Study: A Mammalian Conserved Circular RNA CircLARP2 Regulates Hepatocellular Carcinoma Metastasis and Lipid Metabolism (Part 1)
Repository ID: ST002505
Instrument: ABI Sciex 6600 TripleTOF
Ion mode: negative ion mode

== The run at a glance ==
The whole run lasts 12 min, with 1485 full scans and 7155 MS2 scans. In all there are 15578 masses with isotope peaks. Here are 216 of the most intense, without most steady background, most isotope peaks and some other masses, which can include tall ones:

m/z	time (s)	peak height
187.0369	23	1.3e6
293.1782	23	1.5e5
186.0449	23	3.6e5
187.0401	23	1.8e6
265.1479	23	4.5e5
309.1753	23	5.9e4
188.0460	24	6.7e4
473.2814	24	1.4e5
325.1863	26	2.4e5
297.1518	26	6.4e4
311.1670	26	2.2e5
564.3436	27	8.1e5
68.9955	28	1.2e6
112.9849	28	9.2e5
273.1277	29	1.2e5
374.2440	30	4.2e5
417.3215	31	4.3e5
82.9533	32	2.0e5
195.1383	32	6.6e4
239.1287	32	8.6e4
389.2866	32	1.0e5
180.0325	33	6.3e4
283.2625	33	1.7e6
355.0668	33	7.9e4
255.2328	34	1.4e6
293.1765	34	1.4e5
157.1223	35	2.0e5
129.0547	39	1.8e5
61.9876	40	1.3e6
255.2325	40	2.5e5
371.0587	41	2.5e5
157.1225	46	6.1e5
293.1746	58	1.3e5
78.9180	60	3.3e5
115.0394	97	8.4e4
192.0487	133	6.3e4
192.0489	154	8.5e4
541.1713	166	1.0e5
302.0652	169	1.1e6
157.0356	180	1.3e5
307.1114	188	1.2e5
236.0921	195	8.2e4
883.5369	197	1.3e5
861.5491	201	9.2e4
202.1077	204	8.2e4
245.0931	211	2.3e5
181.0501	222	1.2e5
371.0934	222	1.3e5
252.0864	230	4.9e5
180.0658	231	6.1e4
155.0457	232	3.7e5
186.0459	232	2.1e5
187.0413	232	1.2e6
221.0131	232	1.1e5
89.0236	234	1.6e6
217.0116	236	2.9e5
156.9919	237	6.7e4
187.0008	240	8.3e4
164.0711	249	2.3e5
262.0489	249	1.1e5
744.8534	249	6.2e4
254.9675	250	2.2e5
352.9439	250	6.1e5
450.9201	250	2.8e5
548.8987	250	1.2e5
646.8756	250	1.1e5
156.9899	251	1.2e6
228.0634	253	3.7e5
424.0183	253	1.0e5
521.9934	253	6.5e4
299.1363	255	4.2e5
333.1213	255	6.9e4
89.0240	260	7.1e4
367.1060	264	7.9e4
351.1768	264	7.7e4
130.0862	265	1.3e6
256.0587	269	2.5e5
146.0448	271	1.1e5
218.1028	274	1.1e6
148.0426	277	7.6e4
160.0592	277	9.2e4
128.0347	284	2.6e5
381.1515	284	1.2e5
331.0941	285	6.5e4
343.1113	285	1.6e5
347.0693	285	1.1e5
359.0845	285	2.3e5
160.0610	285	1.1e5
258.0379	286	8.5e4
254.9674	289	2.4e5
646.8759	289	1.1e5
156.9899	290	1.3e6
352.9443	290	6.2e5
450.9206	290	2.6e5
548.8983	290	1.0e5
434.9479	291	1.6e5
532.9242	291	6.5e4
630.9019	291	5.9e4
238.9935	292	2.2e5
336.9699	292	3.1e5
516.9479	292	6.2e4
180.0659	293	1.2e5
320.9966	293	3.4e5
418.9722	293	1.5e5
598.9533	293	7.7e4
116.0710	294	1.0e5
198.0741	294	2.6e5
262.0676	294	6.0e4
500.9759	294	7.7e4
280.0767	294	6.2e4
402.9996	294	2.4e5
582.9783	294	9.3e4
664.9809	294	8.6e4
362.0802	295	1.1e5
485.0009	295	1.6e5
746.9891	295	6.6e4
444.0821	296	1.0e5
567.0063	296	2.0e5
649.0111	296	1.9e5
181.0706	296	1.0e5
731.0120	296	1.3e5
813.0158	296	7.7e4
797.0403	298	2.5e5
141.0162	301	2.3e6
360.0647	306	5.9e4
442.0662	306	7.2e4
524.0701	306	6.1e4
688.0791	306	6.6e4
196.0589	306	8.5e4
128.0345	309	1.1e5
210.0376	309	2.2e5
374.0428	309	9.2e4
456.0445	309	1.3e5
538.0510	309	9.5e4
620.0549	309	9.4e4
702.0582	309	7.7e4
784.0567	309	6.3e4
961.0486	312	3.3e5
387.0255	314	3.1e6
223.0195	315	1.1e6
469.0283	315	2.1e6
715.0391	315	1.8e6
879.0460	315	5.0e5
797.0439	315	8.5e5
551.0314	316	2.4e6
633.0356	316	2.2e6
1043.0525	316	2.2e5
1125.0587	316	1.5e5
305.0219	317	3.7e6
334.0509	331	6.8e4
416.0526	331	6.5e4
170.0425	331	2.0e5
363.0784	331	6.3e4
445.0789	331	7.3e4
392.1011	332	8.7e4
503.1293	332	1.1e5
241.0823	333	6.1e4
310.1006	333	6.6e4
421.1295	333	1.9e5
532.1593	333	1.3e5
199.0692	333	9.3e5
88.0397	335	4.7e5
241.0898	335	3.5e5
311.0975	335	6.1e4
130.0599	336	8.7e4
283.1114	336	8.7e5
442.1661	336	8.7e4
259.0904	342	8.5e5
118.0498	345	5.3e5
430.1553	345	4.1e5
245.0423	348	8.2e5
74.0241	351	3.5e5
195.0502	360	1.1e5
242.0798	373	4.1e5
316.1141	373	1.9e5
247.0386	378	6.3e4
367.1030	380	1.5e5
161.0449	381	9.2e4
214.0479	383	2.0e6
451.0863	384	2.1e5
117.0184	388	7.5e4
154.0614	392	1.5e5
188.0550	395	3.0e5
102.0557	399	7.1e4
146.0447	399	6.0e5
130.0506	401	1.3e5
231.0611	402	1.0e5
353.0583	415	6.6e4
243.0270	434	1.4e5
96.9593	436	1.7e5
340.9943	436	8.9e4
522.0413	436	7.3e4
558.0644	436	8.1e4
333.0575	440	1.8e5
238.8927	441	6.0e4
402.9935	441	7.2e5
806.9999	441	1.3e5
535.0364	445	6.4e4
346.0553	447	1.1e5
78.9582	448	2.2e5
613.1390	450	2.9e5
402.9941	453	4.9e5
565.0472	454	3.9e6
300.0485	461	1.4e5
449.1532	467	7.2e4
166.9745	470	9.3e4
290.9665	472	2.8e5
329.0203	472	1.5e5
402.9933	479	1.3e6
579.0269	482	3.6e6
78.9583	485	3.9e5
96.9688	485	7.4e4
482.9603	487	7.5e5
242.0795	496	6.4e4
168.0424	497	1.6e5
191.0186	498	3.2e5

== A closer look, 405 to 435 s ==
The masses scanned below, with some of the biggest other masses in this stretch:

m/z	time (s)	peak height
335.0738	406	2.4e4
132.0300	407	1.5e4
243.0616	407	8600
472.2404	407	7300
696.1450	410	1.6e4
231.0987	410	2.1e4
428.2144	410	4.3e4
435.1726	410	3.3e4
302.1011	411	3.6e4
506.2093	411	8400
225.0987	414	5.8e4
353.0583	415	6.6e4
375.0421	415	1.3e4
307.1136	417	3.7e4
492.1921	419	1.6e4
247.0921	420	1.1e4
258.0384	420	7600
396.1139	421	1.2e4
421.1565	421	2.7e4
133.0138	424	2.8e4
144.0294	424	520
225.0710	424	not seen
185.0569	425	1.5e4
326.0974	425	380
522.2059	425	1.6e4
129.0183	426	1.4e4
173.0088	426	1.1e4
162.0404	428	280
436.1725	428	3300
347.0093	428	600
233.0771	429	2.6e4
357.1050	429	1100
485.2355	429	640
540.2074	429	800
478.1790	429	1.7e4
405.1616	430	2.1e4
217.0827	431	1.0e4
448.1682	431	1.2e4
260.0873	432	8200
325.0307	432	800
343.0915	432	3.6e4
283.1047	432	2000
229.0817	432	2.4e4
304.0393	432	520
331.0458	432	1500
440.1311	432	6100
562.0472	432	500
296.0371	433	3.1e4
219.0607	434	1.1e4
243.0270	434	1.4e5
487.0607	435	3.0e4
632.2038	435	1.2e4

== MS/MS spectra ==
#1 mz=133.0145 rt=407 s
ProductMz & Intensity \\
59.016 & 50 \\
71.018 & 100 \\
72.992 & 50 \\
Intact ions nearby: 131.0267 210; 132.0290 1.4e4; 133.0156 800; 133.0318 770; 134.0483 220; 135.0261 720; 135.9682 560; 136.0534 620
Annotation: Composition C4H5O5-; not identified further. Some main peaks are unassigned, so the spectrum may be mixed. The spectrum may be mixed.

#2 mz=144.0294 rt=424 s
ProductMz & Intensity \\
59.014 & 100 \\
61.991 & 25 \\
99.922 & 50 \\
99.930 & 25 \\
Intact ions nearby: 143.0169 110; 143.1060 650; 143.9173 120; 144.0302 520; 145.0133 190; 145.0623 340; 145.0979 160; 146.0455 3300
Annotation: Composition C5H6NO4-; not identified further. (p = 0.92).
Peak assignments: 59.014: C2H3O2- loss of C3H3NO2

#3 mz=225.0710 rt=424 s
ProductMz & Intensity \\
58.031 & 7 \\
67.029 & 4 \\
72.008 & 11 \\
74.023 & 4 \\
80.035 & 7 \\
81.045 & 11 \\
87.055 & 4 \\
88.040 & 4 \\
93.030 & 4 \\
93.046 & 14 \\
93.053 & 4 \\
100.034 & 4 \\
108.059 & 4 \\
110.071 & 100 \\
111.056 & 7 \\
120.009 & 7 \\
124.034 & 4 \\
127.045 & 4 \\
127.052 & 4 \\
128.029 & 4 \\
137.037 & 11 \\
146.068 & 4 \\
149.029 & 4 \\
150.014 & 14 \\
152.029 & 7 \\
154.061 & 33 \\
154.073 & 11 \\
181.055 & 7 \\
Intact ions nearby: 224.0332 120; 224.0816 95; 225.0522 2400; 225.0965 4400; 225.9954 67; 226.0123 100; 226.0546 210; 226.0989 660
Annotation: Low-mass fragments fit 111.056 C5H7N2O-, 81.045 C4H5N2-, 72.008 C2H2NO2-. Formula: undetermined. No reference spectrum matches.

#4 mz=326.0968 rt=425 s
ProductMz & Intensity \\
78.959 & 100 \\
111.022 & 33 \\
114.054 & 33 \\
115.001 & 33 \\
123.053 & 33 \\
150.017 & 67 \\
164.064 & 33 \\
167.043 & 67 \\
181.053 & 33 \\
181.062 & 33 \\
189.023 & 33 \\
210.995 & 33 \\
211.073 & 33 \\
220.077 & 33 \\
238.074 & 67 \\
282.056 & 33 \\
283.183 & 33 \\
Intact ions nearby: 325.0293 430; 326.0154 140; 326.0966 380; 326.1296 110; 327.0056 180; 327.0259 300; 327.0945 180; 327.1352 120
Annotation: Best ion formula, uncertain: C11H17N3NaO7-. This ion alone may not settle the call.

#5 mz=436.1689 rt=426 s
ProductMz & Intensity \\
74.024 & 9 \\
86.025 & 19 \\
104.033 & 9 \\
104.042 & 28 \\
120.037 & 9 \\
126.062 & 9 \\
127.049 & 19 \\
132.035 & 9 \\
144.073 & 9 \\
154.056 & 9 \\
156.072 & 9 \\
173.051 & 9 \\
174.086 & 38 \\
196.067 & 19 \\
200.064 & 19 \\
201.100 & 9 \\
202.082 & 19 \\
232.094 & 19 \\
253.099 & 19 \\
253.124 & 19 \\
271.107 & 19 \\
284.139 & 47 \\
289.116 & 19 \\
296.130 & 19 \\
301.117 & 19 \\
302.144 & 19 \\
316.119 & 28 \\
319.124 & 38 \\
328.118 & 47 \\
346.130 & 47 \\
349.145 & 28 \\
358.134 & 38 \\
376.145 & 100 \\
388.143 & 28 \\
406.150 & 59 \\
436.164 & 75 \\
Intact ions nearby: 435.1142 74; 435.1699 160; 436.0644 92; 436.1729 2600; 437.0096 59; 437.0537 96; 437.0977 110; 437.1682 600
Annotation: Low-mass fragments fit 86.025 C3H4NO2-, 74.024 C2H4NO2-. Formula: undetermined. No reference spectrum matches.

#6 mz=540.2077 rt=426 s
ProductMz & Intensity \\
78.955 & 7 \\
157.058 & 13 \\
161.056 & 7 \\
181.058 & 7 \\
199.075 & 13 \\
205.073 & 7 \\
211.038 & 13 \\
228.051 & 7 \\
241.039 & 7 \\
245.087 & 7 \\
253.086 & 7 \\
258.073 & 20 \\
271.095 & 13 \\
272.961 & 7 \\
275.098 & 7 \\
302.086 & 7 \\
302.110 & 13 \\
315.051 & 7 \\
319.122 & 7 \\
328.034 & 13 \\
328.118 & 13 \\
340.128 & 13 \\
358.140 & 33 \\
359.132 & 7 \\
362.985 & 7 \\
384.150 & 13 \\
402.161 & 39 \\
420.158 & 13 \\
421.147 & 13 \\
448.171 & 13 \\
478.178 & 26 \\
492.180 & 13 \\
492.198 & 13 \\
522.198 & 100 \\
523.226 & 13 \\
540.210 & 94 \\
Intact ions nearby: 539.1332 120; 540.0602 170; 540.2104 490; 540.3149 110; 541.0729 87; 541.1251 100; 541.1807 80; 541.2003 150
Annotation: Precursor ion composition C25H25F3N9O2-; no structure assigned.
Peak assignments: 540.210: precursor; 522.198: C25H23F3N9O- loss of H2O; 492.198: C25H24F2N7O2- loss of HFN2; 492.180: C24H22F2N8O2-•; 478.178: C24H22F2N7O2- loss of CH3FN2; 420.158: C21H19FN7O2-; 205.073: C9H9N4O2-

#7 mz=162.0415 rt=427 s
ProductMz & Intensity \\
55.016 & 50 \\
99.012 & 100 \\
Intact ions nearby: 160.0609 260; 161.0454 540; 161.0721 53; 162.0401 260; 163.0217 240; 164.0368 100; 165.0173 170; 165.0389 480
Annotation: Best ion formula, uncertain: C5H8NO5-. This ion alone may not settle the call. Some main peaks are unassigned, so the spectrum may be mixed. The spectrum may be mixed.

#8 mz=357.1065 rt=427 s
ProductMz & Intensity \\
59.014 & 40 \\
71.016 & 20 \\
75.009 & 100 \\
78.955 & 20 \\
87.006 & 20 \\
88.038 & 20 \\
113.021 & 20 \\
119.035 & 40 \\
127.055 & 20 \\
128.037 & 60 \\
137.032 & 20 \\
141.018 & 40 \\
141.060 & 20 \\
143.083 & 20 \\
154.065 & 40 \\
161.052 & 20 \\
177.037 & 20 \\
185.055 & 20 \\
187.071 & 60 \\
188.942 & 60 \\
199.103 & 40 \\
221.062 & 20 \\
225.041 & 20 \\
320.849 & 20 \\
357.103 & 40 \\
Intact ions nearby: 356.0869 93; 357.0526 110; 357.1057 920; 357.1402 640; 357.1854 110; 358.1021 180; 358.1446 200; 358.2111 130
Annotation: Low-mass fragments fit 127.055 C10H7-, 75.009 C2H3O3-, 59.014 C2H3O2-. Formula: undetermined. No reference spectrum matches. The spectrum may be mixed.

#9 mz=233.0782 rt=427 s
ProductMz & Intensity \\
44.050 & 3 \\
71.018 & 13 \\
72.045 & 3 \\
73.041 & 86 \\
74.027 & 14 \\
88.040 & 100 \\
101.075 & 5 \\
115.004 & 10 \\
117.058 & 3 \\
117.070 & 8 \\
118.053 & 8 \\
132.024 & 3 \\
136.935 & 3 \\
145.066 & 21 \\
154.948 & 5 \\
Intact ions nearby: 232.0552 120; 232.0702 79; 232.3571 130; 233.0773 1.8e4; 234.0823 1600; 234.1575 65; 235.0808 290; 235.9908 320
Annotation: Tentatively Thr-Asp, CC(O)C(N)C(=O)NC(CC(=O)O)C(=O)O or a related isomer (C8H14N2O6, [M-H]-). (p = 0.51). Class: Carboxylic acids and derivatives.
Peak assignments: 115.004: C4H3O4-; 88.040: C3H6NO2-; 73.041: C2H5N2O-

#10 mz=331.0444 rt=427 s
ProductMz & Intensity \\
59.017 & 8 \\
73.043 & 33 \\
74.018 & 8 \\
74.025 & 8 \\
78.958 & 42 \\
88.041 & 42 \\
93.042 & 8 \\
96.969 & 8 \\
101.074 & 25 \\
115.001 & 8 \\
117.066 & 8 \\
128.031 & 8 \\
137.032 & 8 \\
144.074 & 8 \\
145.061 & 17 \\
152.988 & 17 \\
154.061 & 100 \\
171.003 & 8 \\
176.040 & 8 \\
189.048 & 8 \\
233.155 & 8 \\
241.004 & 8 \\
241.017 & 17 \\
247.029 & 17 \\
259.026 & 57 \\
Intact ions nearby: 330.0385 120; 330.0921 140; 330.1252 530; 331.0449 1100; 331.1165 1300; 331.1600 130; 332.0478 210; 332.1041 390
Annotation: Tentatively 2'-Deoxyinosine-5'-monophosphate, O=c1nc[nH]c2c1ncn2C1CC(O)C(COP(=O)(O)O)O1 or a related isomer (C10H13N4O7P, [M-H]-). (p = 0.58) The spectrum may be mixed.
Peak assignments: 259.026: C9H10NO6P-•; 154.061: C6H8N3O2-; 145.061: C5H9N2O3-; 117.066: C4H9N2O2-; 96.969: H2O4P-; 88.041: C3H6NO2-; 74.025: C2H4NO2-

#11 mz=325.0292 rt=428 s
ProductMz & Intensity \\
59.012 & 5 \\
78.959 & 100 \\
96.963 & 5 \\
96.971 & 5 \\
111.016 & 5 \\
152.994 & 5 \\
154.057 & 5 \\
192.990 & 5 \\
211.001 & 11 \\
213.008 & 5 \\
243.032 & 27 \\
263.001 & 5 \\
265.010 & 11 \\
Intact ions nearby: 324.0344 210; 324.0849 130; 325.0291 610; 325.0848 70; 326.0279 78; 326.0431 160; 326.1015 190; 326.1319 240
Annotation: Likely inorganic or metal-containing ion. (p = 0.80)

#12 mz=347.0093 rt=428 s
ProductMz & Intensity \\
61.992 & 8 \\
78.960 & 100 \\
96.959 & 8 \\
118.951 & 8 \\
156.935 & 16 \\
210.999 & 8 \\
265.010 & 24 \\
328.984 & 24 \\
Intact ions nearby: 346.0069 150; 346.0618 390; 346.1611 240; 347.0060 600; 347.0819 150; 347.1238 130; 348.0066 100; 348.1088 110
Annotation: Likely inorganic or metal-containing ion. (p = 0.65)

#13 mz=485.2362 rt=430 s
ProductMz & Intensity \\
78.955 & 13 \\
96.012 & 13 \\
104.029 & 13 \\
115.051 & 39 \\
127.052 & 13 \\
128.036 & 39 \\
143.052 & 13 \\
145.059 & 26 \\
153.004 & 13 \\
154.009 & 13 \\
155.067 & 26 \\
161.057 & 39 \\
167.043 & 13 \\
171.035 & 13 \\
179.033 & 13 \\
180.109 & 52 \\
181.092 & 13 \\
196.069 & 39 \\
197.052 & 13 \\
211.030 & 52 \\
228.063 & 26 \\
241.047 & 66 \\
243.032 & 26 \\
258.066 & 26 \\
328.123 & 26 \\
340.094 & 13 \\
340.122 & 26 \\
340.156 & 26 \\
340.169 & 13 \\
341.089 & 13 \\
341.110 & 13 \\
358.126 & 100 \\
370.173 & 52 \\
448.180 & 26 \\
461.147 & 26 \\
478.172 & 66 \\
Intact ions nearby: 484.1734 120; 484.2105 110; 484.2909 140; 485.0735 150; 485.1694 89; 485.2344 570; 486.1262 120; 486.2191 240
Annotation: Low-mass fragments fit 128.036 C5H6NO3-, 115.051 C4H7N2O2-. Formula: undetermined. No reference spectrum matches. The spectrum may be mixed.

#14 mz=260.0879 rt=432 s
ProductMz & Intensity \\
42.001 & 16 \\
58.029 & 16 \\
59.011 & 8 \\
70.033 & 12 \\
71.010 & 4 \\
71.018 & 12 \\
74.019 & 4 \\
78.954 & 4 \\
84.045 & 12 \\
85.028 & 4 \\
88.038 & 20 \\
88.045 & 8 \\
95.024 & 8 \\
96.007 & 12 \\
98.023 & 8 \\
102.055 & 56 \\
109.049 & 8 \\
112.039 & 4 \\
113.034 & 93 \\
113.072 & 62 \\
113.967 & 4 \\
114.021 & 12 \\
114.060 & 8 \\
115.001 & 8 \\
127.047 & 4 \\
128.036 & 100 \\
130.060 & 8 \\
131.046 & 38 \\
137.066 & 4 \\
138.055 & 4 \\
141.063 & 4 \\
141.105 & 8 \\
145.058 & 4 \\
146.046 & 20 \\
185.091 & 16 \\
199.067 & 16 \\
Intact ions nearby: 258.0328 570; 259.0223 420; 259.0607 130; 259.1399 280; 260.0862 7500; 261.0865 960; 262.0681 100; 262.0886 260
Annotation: Composition C9H14N3O6-; not identified further. (p = 1.00).
Peak assignments: 146.046: C5H8NO4-; 131.046: C4H7N2O3-; 128.036: C5H6NO3-; 113.072: C5H9N2O-; 113.034: C4H5N2O2-; 102.055: C4H8NO2-; 84.045: C4H6NO-; 58.029: C2H4NO-

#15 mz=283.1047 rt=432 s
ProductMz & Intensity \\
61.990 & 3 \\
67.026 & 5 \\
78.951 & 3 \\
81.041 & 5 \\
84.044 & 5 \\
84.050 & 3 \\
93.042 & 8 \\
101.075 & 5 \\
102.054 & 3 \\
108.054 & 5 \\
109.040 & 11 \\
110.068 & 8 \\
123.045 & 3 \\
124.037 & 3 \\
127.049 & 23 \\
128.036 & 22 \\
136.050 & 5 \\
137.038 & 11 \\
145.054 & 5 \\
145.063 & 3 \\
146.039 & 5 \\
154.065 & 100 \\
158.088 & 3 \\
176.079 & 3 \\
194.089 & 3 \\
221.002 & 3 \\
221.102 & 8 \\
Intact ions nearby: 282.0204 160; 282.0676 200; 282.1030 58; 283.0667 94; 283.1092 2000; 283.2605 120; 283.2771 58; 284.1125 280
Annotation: Composition C11H15N4O5-; not identified further. A better scan would help confirm this.

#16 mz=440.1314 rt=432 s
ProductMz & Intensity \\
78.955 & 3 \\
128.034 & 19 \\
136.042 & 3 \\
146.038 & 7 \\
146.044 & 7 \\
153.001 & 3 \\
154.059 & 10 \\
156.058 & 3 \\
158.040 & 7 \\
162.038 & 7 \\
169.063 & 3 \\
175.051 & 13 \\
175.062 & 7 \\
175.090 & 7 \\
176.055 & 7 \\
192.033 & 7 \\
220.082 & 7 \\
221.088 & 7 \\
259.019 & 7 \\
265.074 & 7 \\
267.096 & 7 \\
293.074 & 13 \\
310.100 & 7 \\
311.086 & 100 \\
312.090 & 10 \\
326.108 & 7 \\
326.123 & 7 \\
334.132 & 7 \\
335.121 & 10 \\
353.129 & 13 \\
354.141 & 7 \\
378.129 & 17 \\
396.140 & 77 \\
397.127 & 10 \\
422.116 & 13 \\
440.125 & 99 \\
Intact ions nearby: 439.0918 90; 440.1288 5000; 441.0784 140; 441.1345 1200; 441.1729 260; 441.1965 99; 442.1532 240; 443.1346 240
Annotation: C19H19N7O6, [M-H]-: folic acid or an isomer (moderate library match). N=c1nc(O)c2nc(CNc3ccc(C(=O)NC(CCC(=O)O)C(=O)O)cc3)cnc2[nH]1.
Peak assignments: 396.140: C18H18N7O4- loss of CO2; 311.086: C11H13N5O6-•; 293.074: C11H11N5O5-•; 175.051: C9H7N2O2-; 128.034: C5H6NO3-

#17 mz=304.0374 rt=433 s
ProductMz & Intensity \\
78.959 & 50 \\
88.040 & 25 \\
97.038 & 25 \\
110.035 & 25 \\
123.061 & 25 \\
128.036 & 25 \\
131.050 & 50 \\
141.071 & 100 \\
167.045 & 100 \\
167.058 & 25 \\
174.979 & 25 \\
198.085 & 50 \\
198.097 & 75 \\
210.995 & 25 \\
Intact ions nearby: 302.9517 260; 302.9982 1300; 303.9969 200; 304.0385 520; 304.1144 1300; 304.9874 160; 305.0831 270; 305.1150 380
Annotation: Low-mass fragments fit 141.071 C11H9-, 110.035 C4H4N3O-, 88.040 C3H6NO2-. Formula: undetermined. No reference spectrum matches. The spectrum may be mixed.

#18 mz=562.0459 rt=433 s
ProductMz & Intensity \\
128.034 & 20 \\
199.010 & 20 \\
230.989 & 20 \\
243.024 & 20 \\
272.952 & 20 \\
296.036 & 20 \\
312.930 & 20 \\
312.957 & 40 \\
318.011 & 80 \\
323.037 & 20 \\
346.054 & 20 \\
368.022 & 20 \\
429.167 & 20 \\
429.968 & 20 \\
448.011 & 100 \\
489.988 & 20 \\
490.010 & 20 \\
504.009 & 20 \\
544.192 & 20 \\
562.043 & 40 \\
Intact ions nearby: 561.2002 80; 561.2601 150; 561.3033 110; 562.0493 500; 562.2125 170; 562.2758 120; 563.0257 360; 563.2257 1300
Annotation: Formula candidates: C15H22N3O16P2-, score 0.44. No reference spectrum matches.

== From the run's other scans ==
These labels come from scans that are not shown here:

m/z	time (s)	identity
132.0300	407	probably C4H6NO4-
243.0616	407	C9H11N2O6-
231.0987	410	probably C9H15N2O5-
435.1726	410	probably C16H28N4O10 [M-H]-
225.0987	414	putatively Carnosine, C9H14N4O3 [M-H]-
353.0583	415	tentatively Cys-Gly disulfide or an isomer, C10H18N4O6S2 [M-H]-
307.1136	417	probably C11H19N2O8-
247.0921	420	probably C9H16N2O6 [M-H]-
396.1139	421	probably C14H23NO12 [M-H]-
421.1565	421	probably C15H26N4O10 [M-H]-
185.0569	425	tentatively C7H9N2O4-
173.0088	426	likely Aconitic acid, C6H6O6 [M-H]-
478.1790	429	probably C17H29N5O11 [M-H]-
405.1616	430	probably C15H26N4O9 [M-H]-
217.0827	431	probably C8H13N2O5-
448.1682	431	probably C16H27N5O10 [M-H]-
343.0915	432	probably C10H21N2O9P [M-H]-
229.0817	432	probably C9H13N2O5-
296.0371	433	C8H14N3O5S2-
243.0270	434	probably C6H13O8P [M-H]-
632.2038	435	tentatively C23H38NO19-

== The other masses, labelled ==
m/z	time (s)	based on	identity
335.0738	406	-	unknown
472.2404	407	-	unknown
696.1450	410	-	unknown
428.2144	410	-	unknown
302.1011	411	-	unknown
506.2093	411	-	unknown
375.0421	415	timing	probably [M+Na-2H]- of the molecule that gives 353.0583 (tentatively Cys-Gly disulfide or an isomer)
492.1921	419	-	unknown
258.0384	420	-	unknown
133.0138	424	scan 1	probably C4H5O5- (the spectrum may be mixed)
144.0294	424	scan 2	C5H6NO4-
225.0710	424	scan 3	unknown
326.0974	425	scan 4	tentatively C11H17N3NaO7-
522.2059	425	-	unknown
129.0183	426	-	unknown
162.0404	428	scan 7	tentatively C5H8NO5- (the spectrum may be mixed)
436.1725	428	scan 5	unknown
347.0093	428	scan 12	probably an inorganic or metal-containing ion
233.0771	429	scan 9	tentatively Thr-Asp or an isomer, C8H14N2O6 [M-H]-
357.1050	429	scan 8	unknown
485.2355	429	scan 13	unknown
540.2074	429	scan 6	C25H25F3N9O2-
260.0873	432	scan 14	C9H14N3O6-
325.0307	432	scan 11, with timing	probably [M-H+CH3COONa]- of the molecule that gives 243.0270 (C6H13O8P)
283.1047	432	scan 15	probably C11H15N4O5-
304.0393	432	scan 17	unknown
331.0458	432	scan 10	tentatively 2'-Deoxyinosine-5'-monophosphate or an isomer, C10H13N4O7P [M-H]- (the spectrum may be mixed)
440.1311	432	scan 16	tentatively folic acid or an isomer, C19H19N7O6 [M-H]-
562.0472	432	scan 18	unknown
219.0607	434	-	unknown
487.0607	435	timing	probably [2M-H]- of the molecule that gives 243.0270 (C6H13O8P)

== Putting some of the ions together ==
- At 415 s, 2 masses probably come from one molecule, tentatively Cys-Gly disulfide or an isomer (C10H18N4O6S2): 353.0583 [M-H]- and 375.0421 [M+Na-2H]-.
- At 434 s, 3 masses probably come from one molecule, C6H13O8P: 243.0270 [M-H]-, 325.0307 [M-H+CH3COONa]- and 487.0607 [2M-H]-.